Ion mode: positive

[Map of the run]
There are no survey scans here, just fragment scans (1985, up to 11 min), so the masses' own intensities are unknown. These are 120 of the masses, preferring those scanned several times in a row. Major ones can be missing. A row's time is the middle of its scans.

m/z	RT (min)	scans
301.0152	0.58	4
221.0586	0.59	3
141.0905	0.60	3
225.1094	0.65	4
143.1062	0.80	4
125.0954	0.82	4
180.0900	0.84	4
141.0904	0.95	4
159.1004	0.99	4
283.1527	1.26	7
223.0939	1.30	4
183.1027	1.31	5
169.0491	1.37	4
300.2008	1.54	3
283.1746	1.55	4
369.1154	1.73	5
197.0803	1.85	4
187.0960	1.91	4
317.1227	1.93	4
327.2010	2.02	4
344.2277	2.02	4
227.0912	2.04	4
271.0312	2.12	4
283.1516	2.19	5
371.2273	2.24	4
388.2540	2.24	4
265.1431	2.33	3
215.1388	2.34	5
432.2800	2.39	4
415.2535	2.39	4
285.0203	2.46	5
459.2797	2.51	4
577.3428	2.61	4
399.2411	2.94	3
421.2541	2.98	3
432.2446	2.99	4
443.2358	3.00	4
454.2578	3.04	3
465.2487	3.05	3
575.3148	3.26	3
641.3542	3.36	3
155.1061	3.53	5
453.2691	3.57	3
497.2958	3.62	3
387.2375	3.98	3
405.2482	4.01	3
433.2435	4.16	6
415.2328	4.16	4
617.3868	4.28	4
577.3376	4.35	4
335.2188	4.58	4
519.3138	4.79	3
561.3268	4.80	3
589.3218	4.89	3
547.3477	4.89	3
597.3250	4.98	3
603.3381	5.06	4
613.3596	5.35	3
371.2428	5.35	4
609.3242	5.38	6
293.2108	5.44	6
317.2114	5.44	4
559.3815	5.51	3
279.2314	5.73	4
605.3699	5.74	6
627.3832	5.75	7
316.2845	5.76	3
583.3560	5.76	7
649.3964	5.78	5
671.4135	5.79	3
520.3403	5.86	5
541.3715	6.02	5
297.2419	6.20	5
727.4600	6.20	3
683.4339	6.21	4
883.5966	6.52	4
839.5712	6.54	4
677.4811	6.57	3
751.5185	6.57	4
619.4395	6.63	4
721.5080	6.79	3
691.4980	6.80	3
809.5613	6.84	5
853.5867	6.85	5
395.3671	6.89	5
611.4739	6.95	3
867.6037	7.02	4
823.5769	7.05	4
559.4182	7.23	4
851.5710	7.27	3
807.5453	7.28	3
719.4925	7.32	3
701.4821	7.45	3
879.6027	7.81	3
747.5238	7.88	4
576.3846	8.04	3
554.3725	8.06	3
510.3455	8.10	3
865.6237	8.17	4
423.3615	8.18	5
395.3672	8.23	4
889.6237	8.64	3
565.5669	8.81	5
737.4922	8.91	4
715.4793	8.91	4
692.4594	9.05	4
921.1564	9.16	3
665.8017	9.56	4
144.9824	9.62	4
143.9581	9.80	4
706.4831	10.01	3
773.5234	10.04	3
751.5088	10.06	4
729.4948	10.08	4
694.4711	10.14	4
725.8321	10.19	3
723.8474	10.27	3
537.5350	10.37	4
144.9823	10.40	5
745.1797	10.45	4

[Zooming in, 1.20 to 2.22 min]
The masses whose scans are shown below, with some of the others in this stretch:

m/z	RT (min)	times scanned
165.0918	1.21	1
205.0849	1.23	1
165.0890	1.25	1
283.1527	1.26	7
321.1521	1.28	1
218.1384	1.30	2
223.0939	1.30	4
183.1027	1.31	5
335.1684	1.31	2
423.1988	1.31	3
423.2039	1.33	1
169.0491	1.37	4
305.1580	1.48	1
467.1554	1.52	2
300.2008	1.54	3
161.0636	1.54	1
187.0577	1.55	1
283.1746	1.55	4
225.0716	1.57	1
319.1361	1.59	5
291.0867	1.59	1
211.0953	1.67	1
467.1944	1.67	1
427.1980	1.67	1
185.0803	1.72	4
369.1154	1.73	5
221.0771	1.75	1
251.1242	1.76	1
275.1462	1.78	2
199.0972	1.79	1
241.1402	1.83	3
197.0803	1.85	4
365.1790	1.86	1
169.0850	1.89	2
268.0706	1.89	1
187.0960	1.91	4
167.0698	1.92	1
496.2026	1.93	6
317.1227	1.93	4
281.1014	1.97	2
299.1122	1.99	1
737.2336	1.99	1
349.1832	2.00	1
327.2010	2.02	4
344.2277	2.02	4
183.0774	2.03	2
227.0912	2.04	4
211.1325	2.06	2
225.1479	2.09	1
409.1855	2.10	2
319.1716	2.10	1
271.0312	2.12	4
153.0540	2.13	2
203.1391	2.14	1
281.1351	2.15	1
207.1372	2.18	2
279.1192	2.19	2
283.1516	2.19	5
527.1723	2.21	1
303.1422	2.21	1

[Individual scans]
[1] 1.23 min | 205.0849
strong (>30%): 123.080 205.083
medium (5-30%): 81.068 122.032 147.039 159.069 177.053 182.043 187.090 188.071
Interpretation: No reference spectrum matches. No formula scored well. Precursor loses C2H4 to 177.053. By mass alone: 123.080 C8H11O+.

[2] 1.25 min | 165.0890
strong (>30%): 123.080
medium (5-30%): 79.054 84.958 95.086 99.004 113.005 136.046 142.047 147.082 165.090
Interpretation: Tentative composition C8H14NaO2+. A better scan would help confirm this. Confidence 0.70.
Annotated peaks:
- 79.054 C6H7+
- 123.080 C8H11O+

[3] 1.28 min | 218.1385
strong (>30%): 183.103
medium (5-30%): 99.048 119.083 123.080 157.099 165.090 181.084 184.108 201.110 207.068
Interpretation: Ion formula C10H20NO4+; adduct and structure open.

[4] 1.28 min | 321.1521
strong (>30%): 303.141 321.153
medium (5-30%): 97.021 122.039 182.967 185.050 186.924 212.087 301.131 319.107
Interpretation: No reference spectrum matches. No formula scored well. Precursor loses H2O to 303.141.

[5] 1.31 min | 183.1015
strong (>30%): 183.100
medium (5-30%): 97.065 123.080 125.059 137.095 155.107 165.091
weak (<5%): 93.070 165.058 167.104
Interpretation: Ion formula C10H15O3+; adduct and structure open. A better scan would help confirm this.

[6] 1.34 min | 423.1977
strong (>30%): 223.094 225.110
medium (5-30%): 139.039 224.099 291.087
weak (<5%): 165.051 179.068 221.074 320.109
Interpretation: Tentative composition C20H32NaO8+. A better scan would help confirm this.

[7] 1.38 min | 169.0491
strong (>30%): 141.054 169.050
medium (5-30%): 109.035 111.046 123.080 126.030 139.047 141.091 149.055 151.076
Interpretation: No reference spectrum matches. No formula scored well. Precursor loses CO to 141.054.

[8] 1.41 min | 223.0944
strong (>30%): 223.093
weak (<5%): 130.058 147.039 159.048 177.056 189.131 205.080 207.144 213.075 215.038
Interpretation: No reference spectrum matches. No formula scored well.

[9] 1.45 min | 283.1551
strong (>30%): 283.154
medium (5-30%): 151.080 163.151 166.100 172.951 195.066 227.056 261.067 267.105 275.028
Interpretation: Tentative composition C15H23O5+. A better scan would help confirm this.

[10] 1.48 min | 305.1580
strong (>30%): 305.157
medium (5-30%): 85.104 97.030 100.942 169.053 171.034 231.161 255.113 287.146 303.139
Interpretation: Tentative composition C12H26NaO7+. Another ion of the same compound would help confirm this.

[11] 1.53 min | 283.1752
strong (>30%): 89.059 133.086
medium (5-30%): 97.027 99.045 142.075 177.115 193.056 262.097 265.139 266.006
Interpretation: [M+H]+ of C12H26O7; best candidate, uncertain: Hexaethylene glycol, OCCOCCOCCOCCOCCOCCO. Confidence 0.58. Likely class: Organooxygen compounds.
Possible structures for C12H26O7 [M+H]+ (probability):
- 0.58 Hexaethylene glycol, OCCOCCOCCOCCOCCOCCO
- 0.03 CC(OCCOCCO)OC(C)OCCOCCO
- 0.39 not listed
Annotated peaks:
- 89.059 C4H9O2+
- 133.086 C6H13O3+

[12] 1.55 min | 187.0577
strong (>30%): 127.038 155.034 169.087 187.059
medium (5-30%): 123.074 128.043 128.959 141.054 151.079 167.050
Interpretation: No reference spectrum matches. No formula scored well. Precursor loses HCl to 151.079. By mass alone: 141.054 C7H9O3+, 127.038 C6H7O3+.

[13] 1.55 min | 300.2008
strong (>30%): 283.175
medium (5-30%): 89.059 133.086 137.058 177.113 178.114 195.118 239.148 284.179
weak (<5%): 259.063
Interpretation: Appears at about the same time as scan 11, and together they fit one molecule, C12H26O7, as [M+H]+ there and [M+NH4]+ here. [M+NH4]+ of C12H26O7; best candidate, uncertain: Hexaethylene glycol, OCCOCCOCCOCCOCCOCCO. A better scan would help confirm this. Confidence 0.53.
Possible structures for C12H26O7 [M+NH4]+ (probability):
- 0.53 Hexaethylene glycol, OCCOCCOCCOCCOCCOCCO
- 0.47 not listed
Annotated peaks:
- 89.059 C4H9O2+
- 133.086 C6H13O3+
- 239.148 C10H23O6+ (C2H7NO lost)
- 283.175 C12H27O7+ (NH3 lost)

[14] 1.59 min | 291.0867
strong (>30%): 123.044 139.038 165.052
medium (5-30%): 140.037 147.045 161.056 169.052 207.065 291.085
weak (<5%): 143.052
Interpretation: Ion formula C15H15O6+; adduct and structure open. A better scan would help confirm this. Confidence 0.98.
Possible structures for C15H14O6 [M+H]+ (probability):
- 0.23 epicatechin, Oc1cc(O)c2c(c1)OC(c1ccc(O)c(O)c1)C(O)C2
- 0.04 O=C1C=CC(C2Oc3cc(O)cc(O)c3CC2O)CC1=O
- 0.73 not listed
Annotated peaks:
- 123.044 C7H7O2+
- 139.038 C7H7O3+
- 207.065 C11H11O4+ (C4H4O2 lost)
- 291.085 precursor

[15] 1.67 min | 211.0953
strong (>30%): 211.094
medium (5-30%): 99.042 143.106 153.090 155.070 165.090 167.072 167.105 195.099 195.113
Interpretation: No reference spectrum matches. No formula scored well. Precursor loses CO2 to 167.105, CH2O2 to 165.090. By mass alone: 155.070 C8H11O3+.

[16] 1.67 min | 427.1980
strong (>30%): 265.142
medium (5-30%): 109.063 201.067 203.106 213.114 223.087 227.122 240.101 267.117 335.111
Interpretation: Tentative composition C21H31O9+. A better scan would help confirm this. Confidence 0.85.
Annotated peaks:
- 203.106 C13H15O2+
- 265.142 C15H21O4+

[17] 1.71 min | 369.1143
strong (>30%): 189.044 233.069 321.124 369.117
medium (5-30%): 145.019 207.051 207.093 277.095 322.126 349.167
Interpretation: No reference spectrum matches. No formula scored well.

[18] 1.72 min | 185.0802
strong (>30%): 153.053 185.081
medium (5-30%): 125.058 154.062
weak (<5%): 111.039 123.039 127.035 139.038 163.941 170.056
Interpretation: Likely 3,4,5-Trimethoxyphenol, COc1cc(O)cc(OC)c1OC or a close isomer (C9H12O4, [M+H]+). Confidence 0.74. Likely class: Phenols. A better scan would help confirm this.
Possible structures for C9H12O4 [M+H]+ (probability):
- 0.31 3,4,5-Trimethoxyphenol, COc1cc(O)cc(OC)c1OC
- 0.14 2,4,5-trimethoxyphenol, COc1cc(OC)c(OC)cc1O
- 0.04 2,3,5-trimethoxyphenol, COc1cc(O)c(OC)c(OC)c1
- 0.04 2,4,6-Trimethoxyphenol, COc1cc(OC)c(O)c(OC)c1
- 0.47 not listed
Annotated peaks:
- 125.058 C7H9O2+ (C2H4O2 lost)
- 139.038 C7H7O3+ (C2H6O lost)
- 153.053 C8H9O3+ (CH4O lost)
- 154.062 C8H10O3+•
- 170.056 C8H10O4+•
- 185.081 precursor

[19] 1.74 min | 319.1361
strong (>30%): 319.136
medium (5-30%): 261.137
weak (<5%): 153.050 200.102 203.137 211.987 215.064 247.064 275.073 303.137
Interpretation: Tentative composition C12H24NaO8+. A better scan would help confirm this.

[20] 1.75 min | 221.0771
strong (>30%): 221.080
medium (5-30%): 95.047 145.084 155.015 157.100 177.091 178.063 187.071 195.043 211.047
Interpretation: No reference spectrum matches. No formula scored well.

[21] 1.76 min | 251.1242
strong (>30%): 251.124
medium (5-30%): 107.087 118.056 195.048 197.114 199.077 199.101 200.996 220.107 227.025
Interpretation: Tentative composition C12H20NaO4+. A better scan would help confirm this.

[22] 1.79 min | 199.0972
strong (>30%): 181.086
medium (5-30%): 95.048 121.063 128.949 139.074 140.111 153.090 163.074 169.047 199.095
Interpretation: Tentative composition C10H15O4+. Confidence 0.80.
Annotated peaks:
- 95.048 C6H7O+
- 139.074 C8H11O2+ (C2H4O2 lost)
- 153.090 C9H13O2+ (CH2O2 lost)
- 163.074 C10H11O2+ (2 H2O lost)
- 181.086 C10H13O3+ (H2O lost)
- 199.095 precursor

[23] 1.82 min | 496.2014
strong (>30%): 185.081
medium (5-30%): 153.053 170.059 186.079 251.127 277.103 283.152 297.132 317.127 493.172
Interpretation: C20H34NO13+; most likely C20H30O13 as [M+NH4]+. No structure assigned. Confidence 0.83.
Annotated peaks:
- 170.059 C11H8NO+
- 185.081 C9H13O4+
- 251.127 C14H19O4+
- 283.152 C15H23O5+
- 297.132 C15H21O6+

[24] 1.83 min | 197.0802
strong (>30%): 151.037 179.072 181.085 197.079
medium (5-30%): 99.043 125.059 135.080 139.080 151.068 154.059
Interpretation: Ion formula C10H13O4+; adduct and structure open. A better scan would help confirm this.

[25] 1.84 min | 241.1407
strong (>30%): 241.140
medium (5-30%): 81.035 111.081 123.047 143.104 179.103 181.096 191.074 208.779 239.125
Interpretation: Tentative composition C11H22NaO4+. A better scan would help confirm this.

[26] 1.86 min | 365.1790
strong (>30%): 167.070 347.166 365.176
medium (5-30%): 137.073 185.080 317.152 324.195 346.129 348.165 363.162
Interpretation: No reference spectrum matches. No formula scored well. Precursor loses H2O to 347.166. By mass alone: 167.070 C9H11O3+.

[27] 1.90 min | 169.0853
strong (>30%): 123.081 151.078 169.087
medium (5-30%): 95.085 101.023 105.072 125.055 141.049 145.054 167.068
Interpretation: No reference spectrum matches. No formula scored well. Precursor loses C2H2O3 to 95.085. By mass alone: 123.081 C8H11O+, 101.023 C4H5O3+, 95.085 C7H11+.

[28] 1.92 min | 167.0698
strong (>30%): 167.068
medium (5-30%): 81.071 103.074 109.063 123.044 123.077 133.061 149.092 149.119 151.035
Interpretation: Ion formula C9H11O3+; adduct and structure open. A better scan would help confirm this.

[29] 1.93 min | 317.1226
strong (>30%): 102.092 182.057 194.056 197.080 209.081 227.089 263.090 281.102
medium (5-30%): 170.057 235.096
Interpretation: Ion formula C14H21O8+; adduct and structure open. A better scan would help confirm this. Confidence 0.96.
Annotated peaks:
- 170.057 C8H10O4+•
- 182.057 C9H10O4+•
- 194.056 C10H10O4+•
- 197.080 C10H13O4+
- 235.096 C13H15O4+
- 263.090 C14H15O5+ (3 H2O lost)
- 281.102 C14H17O6+ (2 H2O lost)

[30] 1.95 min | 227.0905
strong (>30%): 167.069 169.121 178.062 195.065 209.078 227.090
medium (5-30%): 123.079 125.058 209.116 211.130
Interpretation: Ion formula C11H15O5+; adduct and structure open. A better scan would help confirm this.

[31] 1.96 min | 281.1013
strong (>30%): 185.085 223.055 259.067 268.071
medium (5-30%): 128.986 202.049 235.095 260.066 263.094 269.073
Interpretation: Tentative composition C14H17O6+. A better scan would help confirm this. Some main peaks are unassigned, so the spectrum may be mixed.

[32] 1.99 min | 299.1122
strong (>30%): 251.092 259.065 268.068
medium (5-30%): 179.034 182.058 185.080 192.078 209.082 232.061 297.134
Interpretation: Tentative composition C14H19O7+. Another ion of the same compound would help confirm this.

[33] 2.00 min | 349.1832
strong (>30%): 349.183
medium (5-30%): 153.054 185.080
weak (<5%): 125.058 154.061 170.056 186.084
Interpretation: [M+Na]+ of C14H30O8; best candidate, uncertain: heptaethylene glycol, OCCOCCOCCOCCOCCOCCOCCO. Another ion of the same compound would help confirm this. Confidence 0.53.
Annotated peaks:
- 125.058 C7H9O2+
- 153.054 C8H9O3+
- 185.080 C9H13O4+
- 349.183 precursor

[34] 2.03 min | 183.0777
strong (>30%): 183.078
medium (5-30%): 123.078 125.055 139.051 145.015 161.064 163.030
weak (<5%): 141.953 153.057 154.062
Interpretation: Tentative composition C6H16O4P+. A better scan would help confirm this.

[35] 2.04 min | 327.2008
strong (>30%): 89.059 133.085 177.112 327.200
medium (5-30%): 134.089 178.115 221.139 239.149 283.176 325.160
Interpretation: Appears at about the same time as scan 33, and the two masses fit one molecule, C14H30O8, as [M+Na]+ there and [M+H]+ here. [M+H]+ of C14H30O8: heptaethylene glycol, OCCOCCOCCOCCOCCOCCOCCO. Confidence 0.96. Likely class: Organooxygen compounds.
Possible structures for C14H30O8 [M+H]+ (probability):
- 0.96 heptaethylene glycol, OCCOCCOCCOCCOCCOCCOCCO
- 0.04 not listed
Annotated peaks:
- 89.059 C4H9O2+
- 133.085 C6H13O3+
- 177.112 C8H17O4+
- 327.200 precursor

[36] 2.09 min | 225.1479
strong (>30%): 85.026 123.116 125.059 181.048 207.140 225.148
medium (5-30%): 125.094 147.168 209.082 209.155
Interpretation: Tentative composition C13H21O3+.

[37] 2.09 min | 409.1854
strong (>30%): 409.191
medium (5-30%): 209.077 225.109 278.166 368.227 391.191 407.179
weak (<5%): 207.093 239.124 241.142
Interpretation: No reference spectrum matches. No formula scored well.

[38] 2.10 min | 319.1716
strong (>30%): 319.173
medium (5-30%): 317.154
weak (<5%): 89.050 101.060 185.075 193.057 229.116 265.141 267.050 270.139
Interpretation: Tentative composition C13H28NaO7+. Another ion of the same compound would help confirm this.

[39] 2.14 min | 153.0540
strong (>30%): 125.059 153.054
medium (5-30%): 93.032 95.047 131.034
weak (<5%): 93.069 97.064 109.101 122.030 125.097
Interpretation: Ion formula C8H9O3+; adduct and structure open. Confidence 0.97.
Annotated peaks:
- 93.032 C6H5O+ (C2H4O2 lost)
- 97.064 C6H9O+ (C2O2 lost)
- 125.059 C7H9O2+ (CO lost)
- 153.054 precursor

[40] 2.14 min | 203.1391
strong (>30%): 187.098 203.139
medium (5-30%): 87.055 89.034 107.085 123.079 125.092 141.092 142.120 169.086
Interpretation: Ion formula C9H19N2O3+; adduct and structure open. A better scan would help confirm this.

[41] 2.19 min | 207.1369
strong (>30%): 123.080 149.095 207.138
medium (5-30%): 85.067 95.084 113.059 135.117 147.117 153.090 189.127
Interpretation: Ion formula C13H19O2+; adduct and structure open. A better scan would help confirm this. Confidence 0.97.
Possible structures for C13H18O2 [M+H]+ (probability):
- 0.17 4-Oxo-b-ionone, CC(=O)C=CC1=C(C)C(=O)CCC1(C)C
- 0.04 CC1=C2CCCC(=O)C2(C)CC(C)C1=O
- 0.03 CC1=C2CC(C)CC(=O)C2(C)CCC1=O
- 0.76 not listed
Annotated peaks:
- 95.084 C7H11+
- 113.059 C6H9O2+ (C7H10 lost)
- 123.080 C8H11O+ (C5H8O lost)
- 147.117 C11H15+ (C2H4O2 lost)
- 149.095 C10H13O+ (C3H6O lost)
- 153.090 C9H13O2+ (C4H6 lost)
- 189.127 C13H17O+ (H2O lost)
- 207.138 precursor

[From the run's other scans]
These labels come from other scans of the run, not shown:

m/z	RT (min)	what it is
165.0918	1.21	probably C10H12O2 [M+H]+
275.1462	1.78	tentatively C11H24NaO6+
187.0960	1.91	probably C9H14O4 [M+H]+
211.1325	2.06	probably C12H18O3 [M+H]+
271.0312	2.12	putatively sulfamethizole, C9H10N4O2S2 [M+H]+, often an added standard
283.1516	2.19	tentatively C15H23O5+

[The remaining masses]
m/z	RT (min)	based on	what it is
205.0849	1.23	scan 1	unassigned
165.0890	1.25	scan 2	tentatively C8H14NaO2+
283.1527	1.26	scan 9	tentatively C15H23O5+
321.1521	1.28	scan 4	unassigned
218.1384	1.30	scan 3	probably C10H20NO4+
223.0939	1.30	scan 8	unassigned
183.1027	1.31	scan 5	probably C10H15O3+
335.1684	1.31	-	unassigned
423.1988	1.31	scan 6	tentatively C20H32NaO8+
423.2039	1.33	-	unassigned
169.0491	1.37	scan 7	unassigned
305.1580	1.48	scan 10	tentatively C12H26NaO7+
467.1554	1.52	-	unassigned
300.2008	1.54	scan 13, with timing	probably [M+NH4]+ of the molecule that gives 283.1746 (tentatively Hexaethylene glycol), usually a lab contaminant
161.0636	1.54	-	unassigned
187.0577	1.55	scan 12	unassigned
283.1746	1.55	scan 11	tentatively Hexaethylene glycol, C12H26O7 [M+H]+, usually a lab contaminant
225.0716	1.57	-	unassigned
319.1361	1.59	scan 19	tentatively C12H24NaO8+
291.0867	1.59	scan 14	probably C15H15O6+
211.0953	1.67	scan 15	unassigned
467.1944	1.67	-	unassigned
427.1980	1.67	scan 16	tentatively C21H31O9+
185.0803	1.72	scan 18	likely 3,4,5-Trimethoxyphenol or an isomer, C9H12O4 [M+H]+
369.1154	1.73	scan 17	unassigned
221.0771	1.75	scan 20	unassigned
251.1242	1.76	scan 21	tentatively C12H20NaO4+
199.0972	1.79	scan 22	tentatively C10H15O4+
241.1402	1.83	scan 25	tentatively C11H22NaO4+
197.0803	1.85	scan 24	probably C10H13O4+
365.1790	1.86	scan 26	unassigned
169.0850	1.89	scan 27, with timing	probably [M+H-H2O]+ of the molecule that gives 187.0960 (C9H14O4)
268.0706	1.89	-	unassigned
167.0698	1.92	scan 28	probably C9H11O3+
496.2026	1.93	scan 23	probably C20H30O13 [M+NH4]+
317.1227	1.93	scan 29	probably C14H21O8+
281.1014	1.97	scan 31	tentatively C14H17O6+ (the spectrum may be mixed)
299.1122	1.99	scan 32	tentatively C14H19O7+
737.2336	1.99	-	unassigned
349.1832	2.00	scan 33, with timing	probably [M+Na]+ of the molecule that gives 327.2010 (heptaethylene glycol), usually a lab contaminant
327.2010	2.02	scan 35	heptaethylene glycol, C14H30O8 [M+H]+, usually a lab contaminant
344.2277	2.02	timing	probably [M+NH4]+ of the molecule that gives 327.2010 (heptaethylene glycol), usually a lab contaminant
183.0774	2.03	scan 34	tentatively C6H16O4P+
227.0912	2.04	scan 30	probably C11H15O5+
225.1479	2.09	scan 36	tentatively C13H21O3+
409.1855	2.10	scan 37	unassigned
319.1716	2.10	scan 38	tentatively C13H28NaO7+
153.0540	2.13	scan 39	C8H9O3+
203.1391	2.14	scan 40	probably C9H19N2O3+
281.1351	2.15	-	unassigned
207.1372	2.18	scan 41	probably C13H19O2+
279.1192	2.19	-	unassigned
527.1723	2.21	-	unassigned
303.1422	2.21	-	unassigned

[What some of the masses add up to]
- At 1.55 min, 2 masses probably come from one molecule, tentatively Hexaethylene glycol (C12H26O7), usually a lab contaminant: 283.1746 [M+H]+ and 300.2008 [M+NH4]+.
- At 1.91 min, 2 masses probably come from one molecule, C9H14O4: 187.0960 [M+H]+ and 169.0850 [M+H-H2O]+.
- At 2.02 min, 3 masses probably come from one molecule, heptaethylene glycol (C14H30O8), usually a lab contaminant: 327.2010 [M+H]+, 349.1832 [M+Na]+ and 344.2277 [M+NH4]+.